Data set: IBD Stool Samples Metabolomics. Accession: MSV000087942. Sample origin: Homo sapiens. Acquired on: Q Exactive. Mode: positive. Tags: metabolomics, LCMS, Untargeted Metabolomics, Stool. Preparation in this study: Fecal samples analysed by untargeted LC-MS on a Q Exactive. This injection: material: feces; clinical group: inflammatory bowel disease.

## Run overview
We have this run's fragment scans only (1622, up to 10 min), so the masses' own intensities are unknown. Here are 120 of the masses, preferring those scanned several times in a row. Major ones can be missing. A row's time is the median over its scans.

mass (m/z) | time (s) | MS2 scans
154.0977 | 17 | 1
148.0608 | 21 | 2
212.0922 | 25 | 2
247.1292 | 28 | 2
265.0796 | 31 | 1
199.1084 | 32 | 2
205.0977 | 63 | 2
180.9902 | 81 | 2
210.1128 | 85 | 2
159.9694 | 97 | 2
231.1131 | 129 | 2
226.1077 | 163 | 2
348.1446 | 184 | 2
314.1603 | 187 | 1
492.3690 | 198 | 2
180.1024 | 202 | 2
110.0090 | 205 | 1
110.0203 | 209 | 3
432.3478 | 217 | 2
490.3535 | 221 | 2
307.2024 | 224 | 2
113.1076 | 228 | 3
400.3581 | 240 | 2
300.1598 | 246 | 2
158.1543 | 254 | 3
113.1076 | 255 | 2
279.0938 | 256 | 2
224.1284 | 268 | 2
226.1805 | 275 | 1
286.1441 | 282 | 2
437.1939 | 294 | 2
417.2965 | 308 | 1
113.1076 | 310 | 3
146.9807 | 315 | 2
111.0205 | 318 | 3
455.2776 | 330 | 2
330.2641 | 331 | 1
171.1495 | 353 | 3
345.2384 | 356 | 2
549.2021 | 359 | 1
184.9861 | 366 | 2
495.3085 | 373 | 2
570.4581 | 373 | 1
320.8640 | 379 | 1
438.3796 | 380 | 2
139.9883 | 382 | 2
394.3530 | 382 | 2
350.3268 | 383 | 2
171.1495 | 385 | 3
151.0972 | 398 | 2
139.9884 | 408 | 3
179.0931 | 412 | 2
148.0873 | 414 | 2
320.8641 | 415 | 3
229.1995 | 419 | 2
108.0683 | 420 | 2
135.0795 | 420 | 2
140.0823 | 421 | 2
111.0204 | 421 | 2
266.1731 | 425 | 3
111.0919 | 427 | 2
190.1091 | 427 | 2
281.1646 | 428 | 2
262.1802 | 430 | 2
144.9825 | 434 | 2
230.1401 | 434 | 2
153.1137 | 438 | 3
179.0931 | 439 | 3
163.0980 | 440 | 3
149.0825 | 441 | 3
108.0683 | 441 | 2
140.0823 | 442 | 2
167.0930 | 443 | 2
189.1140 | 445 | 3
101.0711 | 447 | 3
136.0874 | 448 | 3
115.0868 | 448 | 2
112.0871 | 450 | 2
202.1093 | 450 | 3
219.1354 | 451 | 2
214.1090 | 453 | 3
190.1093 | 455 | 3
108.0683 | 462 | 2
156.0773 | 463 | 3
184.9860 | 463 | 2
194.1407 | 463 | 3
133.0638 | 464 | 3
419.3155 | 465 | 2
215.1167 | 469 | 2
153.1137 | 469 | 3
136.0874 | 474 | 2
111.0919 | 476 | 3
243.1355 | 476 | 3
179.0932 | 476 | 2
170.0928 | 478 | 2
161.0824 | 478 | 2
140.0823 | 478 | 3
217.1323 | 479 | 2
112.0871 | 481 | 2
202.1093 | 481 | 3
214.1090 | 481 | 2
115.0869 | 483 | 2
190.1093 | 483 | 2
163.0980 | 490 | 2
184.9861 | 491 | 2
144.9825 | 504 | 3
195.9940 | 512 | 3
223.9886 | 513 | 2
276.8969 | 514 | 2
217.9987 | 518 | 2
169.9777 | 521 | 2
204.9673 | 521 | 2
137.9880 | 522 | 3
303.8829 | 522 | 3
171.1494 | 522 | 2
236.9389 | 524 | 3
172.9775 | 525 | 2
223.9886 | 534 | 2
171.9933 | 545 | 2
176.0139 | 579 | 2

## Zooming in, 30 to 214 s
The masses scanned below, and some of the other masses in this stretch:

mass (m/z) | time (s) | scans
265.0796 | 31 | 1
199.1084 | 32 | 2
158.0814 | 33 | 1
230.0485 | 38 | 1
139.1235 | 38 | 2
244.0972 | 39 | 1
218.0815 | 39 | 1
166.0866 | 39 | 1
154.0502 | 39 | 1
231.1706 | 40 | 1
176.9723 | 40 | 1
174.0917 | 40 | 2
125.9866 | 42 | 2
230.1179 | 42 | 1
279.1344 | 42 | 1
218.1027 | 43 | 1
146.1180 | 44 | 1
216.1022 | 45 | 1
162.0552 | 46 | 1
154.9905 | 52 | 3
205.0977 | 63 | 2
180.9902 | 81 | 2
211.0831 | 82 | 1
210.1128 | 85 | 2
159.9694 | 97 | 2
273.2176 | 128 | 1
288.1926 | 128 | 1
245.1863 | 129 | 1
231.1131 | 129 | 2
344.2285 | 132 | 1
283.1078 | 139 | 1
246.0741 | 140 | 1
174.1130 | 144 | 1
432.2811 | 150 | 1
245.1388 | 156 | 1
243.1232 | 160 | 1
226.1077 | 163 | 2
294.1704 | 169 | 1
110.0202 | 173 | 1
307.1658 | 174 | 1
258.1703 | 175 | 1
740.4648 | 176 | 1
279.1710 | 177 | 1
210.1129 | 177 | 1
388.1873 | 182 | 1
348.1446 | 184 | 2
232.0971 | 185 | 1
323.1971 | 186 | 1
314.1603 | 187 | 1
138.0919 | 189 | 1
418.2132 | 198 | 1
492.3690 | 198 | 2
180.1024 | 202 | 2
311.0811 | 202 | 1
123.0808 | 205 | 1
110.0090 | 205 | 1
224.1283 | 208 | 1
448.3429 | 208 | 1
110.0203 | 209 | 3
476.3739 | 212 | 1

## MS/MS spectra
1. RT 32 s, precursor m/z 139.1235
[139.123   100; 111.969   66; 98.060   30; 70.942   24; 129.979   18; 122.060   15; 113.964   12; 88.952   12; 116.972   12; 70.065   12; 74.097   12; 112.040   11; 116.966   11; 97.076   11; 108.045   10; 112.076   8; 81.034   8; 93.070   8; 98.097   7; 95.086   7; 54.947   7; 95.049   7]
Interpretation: Tentative composition C8H15N2+. The call may need more than this one scan. Much of the strong signal is not assigned to this ion.

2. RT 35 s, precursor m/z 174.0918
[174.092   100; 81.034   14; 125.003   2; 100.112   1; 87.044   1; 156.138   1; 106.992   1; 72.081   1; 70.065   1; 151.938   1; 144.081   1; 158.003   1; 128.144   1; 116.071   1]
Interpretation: Tentative composition C11H12NO+. (p = 0.51).
Peak assignments: 70.065 C4H8N+; 81.034 C5H5O+; 144.081 C10H10N+; 174.092 C11H12NO+ (precursor)

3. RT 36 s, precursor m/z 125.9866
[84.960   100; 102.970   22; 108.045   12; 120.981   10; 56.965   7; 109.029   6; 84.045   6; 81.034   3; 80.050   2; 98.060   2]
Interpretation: Probably not a sample metabolite as such: calcium adduct ion, CaC3H4NO2+. (p = 0.65)

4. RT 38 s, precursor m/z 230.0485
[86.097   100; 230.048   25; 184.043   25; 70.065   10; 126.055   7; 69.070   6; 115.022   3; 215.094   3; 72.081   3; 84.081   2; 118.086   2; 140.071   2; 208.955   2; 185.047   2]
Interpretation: Composition C9H12NO4S+; not identified further. A better scan would help confirm this.

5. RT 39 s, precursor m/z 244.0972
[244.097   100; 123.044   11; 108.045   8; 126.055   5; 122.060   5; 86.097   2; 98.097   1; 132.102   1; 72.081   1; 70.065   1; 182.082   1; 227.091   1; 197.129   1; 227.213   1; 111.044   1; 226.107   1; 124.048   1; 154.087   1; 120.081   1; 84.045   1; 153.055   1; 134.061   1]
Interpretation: Ion C14H14NO3+, likely [M+H]+ of C14H13NO3; structure open. (p = 0.85).
Peak assignments: 70.065 C4H8N+; 84.045 C4H6NO+; 108.045 C6H6NO+; 111.044 C6H7O2+; 120.081 C8H10N+; 122.060 C7H8NO+; 123.044 C7H7O2+; 126.055 C6H8NO2+; 134.061 C8H8NO+; 153.055 C8H9O3+; 244.097 C14H14NO3+ (precursor)

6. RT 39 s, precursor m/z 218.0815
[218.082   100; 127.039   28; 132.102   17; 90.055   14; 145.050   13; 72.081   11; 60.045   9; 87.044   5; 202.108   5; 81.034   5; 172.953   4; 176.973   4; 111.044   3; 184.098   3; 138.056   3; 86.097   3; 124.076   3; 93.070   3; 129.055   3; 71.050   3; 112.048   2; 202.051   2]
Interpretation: Tentative composition C12H12NO3+. Another ion of the same compound would help confirm this.

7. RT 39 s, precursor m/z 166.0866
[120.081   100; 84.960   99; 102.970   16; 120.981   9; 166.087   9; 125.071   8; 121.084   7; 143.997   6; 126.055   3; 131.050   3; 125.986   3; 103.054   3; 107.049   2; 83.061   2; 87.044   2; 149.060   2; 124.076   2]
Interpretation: Likely Phenylalanine, NC(Cc1ccccc1)C(=O)O (C9H11NO2, [M+H]+). Much of the strong signal is not assigned to this ion.

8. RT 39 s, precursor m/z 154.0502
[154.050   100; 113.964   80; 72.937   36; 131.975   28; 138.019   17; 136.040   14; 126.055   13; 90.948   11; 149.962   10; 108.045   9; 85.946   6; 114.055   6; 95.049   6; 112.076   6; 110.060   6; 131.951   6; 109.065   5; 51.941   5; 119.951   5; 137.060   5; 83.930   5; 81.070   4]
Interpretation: Ion C7H8NO3+, likely [M+H]+ of C7H7NO3; structure open.

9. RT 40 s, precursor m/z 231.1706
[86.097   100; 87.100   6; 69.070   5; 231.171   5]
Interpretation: Tentatively H-Ile-Val-OH, CCC(C)C(N)C(=O)NC(C(=O)O)C(C)C or a related isomer (C11H22N2O3, [M+H]+). (p = 0.52). Likely class: Carboxylic acids and derivatives.
Peak assignments: 69.070 C5H9+; 86.097 C5H12N+; 231.171 C11H23N2O3+ (precursor)

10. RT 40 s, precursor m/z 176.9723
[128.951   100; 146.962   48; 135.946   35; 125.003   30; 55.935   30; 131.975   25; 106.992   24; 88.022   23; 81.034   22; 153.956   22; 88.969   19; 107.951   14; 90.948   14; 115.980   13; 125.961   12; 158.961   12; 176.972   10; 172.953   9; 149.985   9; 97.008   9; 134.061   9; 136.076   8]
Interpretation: Reads as inorganic or metal-containing ion. (p = 0.80)

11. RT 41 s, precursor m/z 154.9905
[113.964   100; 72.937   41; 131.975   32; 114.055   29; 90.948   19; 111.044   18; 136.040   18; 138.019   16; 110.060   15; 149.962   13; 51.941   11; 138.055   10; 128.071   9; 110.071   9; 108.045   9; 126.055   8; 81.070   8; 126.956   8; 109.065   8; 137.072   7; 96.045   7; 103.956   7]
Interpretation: Probably not a sample metabolite as such: iron adduct ion, FeC4H7N2O+. (p = 0.97)

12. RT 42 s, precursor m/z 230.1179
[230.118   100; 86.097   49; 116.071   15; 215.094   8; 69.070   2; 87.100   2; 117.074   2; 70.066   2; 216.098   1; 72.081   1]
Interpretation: Ion C14H16NO2+, likely [M+H]+ of C14H15NO2; structure open.

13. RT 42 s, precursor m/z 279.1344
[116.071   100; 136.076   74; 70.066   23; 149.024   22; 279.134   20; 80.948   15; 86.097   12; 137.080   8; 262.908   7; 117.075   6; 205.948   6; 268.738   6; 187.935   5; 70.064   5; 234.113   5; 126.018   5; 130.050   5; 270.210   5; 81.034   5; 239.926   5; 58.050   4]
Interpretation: Ion C14H19N2O4+, likely [M+H]+ of C14H18N2O4; structure open. (p = 0.94).
Peak assignments: 70.066 C4H8N+; 81.034 C5H5O+; 86.097 C5H12N+; 116.071 C5H10NO2+; 130.050 C5H8NO3+; 136.076 C8H10NO+; 149.024 C8H5O3+; 234.113 C13H16NO3+; 279.134 C14H19N2O4+ (precursor)

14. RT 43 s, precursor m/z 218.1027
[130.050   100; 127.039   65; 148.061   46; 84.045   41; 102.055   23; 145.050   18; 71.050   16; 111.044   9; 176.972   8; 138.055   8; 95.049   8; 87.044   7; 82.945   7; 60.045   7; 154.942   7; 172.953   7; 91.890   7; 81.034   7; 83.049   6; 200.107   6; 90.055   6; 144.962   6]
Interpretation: [M+H]+ of C9H15NO5; best candidate, uncertain: 2-(butanoylamino)pentanedioic acid, CCCC(=O)NC(CCC(=O)O)C(=O)O. (p = 0.63). Likely class: Carboxylic acids and derivatives.
Ranked candidates for C9H15NO5 [M+H]+: 2-(butanoylamino)pentanedioic acid, CCCC(=O)NC(CCC(=O)O)C(=O)O 63%; other 37%
Peak assignments: 60.045 C2H6NO+; 71.050 C4H7O+; 81.034 C5H5O+; 83.049 C5H7O+; 84.045 C4H6NO+; 87.044 C4H7O2+; 90.055 C3H8NO2+; 95.049 C6H7O+; 102.055 C4H8NO2+; 111.044 C6H7O2+; 127.039 C6H7O3+; 130.050 C5H8NO3+; 138.055 C7H8NO2+; 145.050 C6H9O4+; 148.061 C5H10NO4+

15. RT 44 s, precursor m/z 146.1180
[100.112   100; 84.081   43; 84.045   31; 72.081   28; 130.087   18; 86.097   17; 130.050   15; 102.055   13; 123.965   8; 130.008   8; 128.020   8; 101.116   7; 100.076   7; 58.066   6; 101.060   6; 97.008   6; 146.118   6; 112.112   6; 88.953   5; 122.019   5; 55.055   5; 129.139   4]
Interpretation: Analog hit: a known compound | CC(O)CNC(C)C(=O)O | [M+H]+ | delta -1.9793 | +CH2 -O. That gives C7H15NO2 ([M+H]+). The link is tentative.
Peak assignments: 58.066 C3H8N+; 72.081 C4H10N+; 84.045 C4H6NO+; 84.081 C5H10N+; 86.097 C5H12N+; 100.076 C5H10NO+; 100.112 C6H14N+; 102.055 C4H8NO2+; 130.087 C6H12NO2+; 146.118 C7H16NO2+ (precursor)

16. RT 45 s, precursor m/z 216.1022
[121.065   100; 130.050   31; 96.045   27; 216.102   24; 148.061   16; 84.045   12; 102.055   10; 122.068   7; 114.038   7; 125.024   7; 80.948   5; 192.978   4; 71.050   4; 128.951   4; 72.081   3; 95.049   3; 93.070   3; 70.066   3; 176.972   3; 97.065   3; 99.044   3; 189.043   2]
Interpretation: Tentative composition C13H14NO2+. (p = 0.62).
Peak assignments: 71.050 C4H7O+; 84.045 C4H6NO+; 96.045 C5H6NO+; 102.055 C4H8NO2+; 121.065 C8H9O+; 216.102 C13H14NO2+ (precursor)

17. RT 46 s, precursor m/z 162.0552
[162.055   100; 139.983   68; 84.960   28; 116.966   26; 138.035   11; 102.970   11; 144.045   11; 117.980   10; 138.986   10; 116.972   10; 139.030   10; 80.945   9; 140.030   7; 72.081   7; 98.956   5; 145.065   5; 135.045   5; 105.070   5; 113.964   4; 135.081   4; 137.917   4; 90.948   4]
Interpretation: Tentative composition C9H8NO2+. Much of the strong signal is not assigned to this ion.

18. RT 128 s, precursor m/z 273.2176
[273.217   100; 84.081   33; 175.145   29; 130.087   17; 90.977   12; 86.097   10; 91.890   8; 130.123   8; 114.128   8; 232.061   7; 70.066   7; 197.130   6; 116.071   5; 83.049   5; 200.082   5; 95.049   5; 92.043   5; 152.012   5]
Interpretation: Ion C14H29N2O3+, likely [M+H]+ of C14H28N2O3; structure open. (p = 0.87). Likely class: Carboxylic acids and derivatives.
Ranked candidates for C14H28N2O3 [M+H]+: CCCCCC(=O)NC(CCCCN(C)C)C(=O)O (in silico) 16%; Lys-C8:0, CCCCCCCC(=O)NC(CCCCN)C(=O)O 5%; other 79%
Peak assignments: 70.066 C4H8N+; 83.049 C5H7O+; 84.081 C5H10N+; 86.097 C5H12N+; 95.049 C6H7O+; 114.128 C7H16N+; 116.071 C5H10NO2+; 130.087 C6H12NO2+; 130.123 C7H16NO+; 175.145 C8H19N2O2+; 273.217 C14H29N2O3+ (precursor)

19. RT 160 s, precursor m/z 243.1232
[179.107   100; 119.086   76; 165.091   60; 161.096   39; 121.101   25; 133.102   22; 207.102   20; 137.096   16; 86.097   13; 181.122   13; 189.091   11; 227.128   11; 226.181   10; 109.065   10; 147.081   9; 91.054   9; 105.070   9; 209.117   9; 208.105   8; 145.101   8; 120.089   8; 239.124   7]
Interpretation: Neutral losses: 2 H2O to 207.102, 3 H2O to 189.091, CH2O2 + H2O to 179.107. Low-mass fragments fit 165.091 C10H13O2+, 137.096 C9H13O+, 133.102 C10H13+, 121.101 C9H13+, 119.086 C9H11+, 109.065 C7H9O+, 105.070 C8H9+, 91.054 C7H7+, 86.097 C5H12N+. No confident formula. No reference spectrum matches.

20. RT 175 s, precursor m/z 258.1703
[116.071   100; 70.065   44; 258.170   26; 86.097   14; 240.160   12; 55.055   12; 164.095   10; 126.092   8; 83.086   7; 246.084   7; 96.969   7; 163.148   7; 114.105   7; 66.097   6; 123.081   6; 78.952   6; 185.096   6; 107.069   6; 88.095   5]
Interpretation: Ion C13H24NO4+, likely [M+H]+ of C13H23NO4; structure open. (p = 0.74). Likely class: Carboxylic acids and derivatives.
Ranked candidates for C13H23NO4 [M+H]+: CCCCCC(O)CC(=O)N1CCCC1C(=O)O (in silico) 15%; other 85%
Peak assignments: 55.055 C4H7+; 70.065 C4H8N+; 83.086 C6H11+; 86.097 C5H12N+; 116.071 C5H10NO2+; 123.081 C8H11O+; 126.092 C7H12NO+; 163.148 C12H19+; 240.160 C13H22NO3+; 258.170 C13H24NO4+ (precursor)

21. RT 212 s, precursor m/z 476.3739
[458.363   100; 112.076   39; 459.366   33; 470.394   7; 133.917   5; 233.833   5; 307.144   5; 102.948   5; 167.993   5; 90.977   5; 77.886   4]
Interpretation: Tentative composition C29H50NO4+. A better scan would help confirm this. (p = 0.88).
Peak assignments: 112.076 C6H10NO+; 458.363 C29H48NO3+

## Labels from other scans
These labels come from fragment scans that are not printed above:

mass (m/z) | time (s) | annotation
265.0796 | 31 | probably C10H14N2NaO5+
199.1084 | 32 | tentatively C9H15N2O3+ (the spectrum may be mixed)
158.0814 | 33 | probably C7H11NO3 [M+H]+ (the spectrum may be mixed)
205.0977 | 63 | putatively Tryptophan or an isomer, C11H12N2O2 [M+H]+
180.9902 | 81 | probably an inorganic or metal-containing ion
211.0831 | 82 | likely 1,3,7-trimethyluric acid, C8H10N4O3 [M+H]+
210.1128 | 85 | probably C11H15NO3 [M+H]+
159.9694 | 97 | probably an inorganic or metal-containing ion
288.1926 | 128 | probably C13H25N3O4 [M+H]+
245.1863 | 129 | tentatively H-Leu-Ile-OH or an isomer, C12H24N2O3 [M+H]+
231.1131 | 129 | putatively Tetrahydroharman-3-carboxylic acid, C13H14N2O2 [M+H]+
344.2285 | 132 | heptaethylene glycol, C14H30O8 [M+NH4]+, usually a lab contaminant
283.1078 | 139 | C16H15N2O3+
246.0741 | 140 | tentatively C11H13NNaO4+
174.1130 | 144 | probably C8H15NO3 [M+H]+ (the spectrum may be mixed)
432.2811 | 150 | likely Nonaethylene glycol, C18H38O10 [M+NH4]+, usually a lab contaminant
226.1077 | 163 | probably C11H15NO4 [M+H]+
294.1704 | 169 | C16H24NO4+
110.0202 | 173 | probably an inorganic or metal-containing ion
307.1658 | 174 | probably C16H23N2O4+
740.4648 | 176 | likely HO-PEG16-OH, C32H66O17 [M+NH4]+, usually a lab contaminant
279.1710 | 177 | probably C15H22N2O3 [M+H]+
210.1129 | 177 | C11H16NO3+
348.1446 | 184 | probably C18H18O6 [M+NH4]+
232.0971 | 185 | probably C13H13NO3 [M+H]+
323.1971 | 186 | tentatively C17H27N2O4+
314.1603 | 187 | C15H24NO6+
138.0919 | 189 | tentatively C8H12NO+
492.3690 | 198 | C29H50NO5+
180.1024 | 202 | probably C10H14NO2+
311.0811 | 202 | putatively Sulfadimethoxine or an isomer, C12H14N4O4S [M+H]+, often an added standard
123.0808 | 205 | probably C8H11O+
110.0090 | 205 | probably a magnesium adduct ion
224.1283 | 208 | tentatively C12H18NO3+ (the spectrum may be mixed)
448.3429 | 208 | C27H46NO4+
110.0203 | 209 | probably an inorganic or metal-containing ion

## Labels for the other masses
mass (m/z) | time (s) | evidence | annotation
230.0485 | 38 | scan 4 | probably C9H12NO4S+
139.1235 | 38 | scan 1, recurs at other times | tentatively C8H15N2+ (the spectrum may be mixed) (perhaps background, or a peak's tail)
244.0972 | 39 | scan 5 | probably C14H13NO3 [M+H]+
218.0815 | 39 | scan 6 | tentatively C12H12NO3+
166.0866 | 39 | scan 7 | likely Phenylalanine, C9H11NO2 [M+H]+ (the spectrum may be mixed)
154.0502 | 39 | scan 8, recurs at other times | probably C7H7NO3 [M+H]+ (perhaps background, or a peak's tail)
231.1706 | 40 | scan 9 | tentatively H-Ile-Val-OH or an isomer, C11H22N2O3 [M+H]+
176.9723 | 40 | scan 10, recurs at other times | probably an inorganic or metal-containing ion (perhaps background, or a peak's tail)
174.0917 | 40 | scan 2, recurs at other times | tentatively C11H12NO+ (perhaps background, or a peak's tail)
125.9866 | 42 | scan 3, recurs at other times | probably a calcium adduct ion (perhaps background, or a peak's tail)
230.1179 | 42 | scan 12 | probably C14H15NO2 [M+H]+
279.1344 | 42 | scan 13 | probably C14H18N2O4 [M+H]+
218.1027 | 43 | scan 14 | tentatively 2-(butanoylamino)pentanedioic acid, C9H15NO5 [M+H]+
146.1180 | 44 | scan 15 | probably C7H15NO2 [M+H]+
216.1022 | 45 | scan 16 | tentatively C13H14NO2+
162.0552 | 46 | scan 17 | tentatively C9H8NO2+ (the spectrum may be mixed)
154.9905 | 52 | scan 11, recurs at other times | probably an iron adduct ion (perhaps background, or a peak's tail)
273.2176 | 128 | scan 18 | probably C14H28N2O3 [M+H]+
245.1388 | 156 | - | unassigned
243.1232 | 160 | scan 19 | unassigned
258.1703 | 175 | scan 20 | probably C13H23NO4 [M+H]+
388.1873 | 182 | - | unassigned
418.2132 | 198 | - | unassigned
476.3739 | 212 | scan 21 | tentatively C29H50NO4+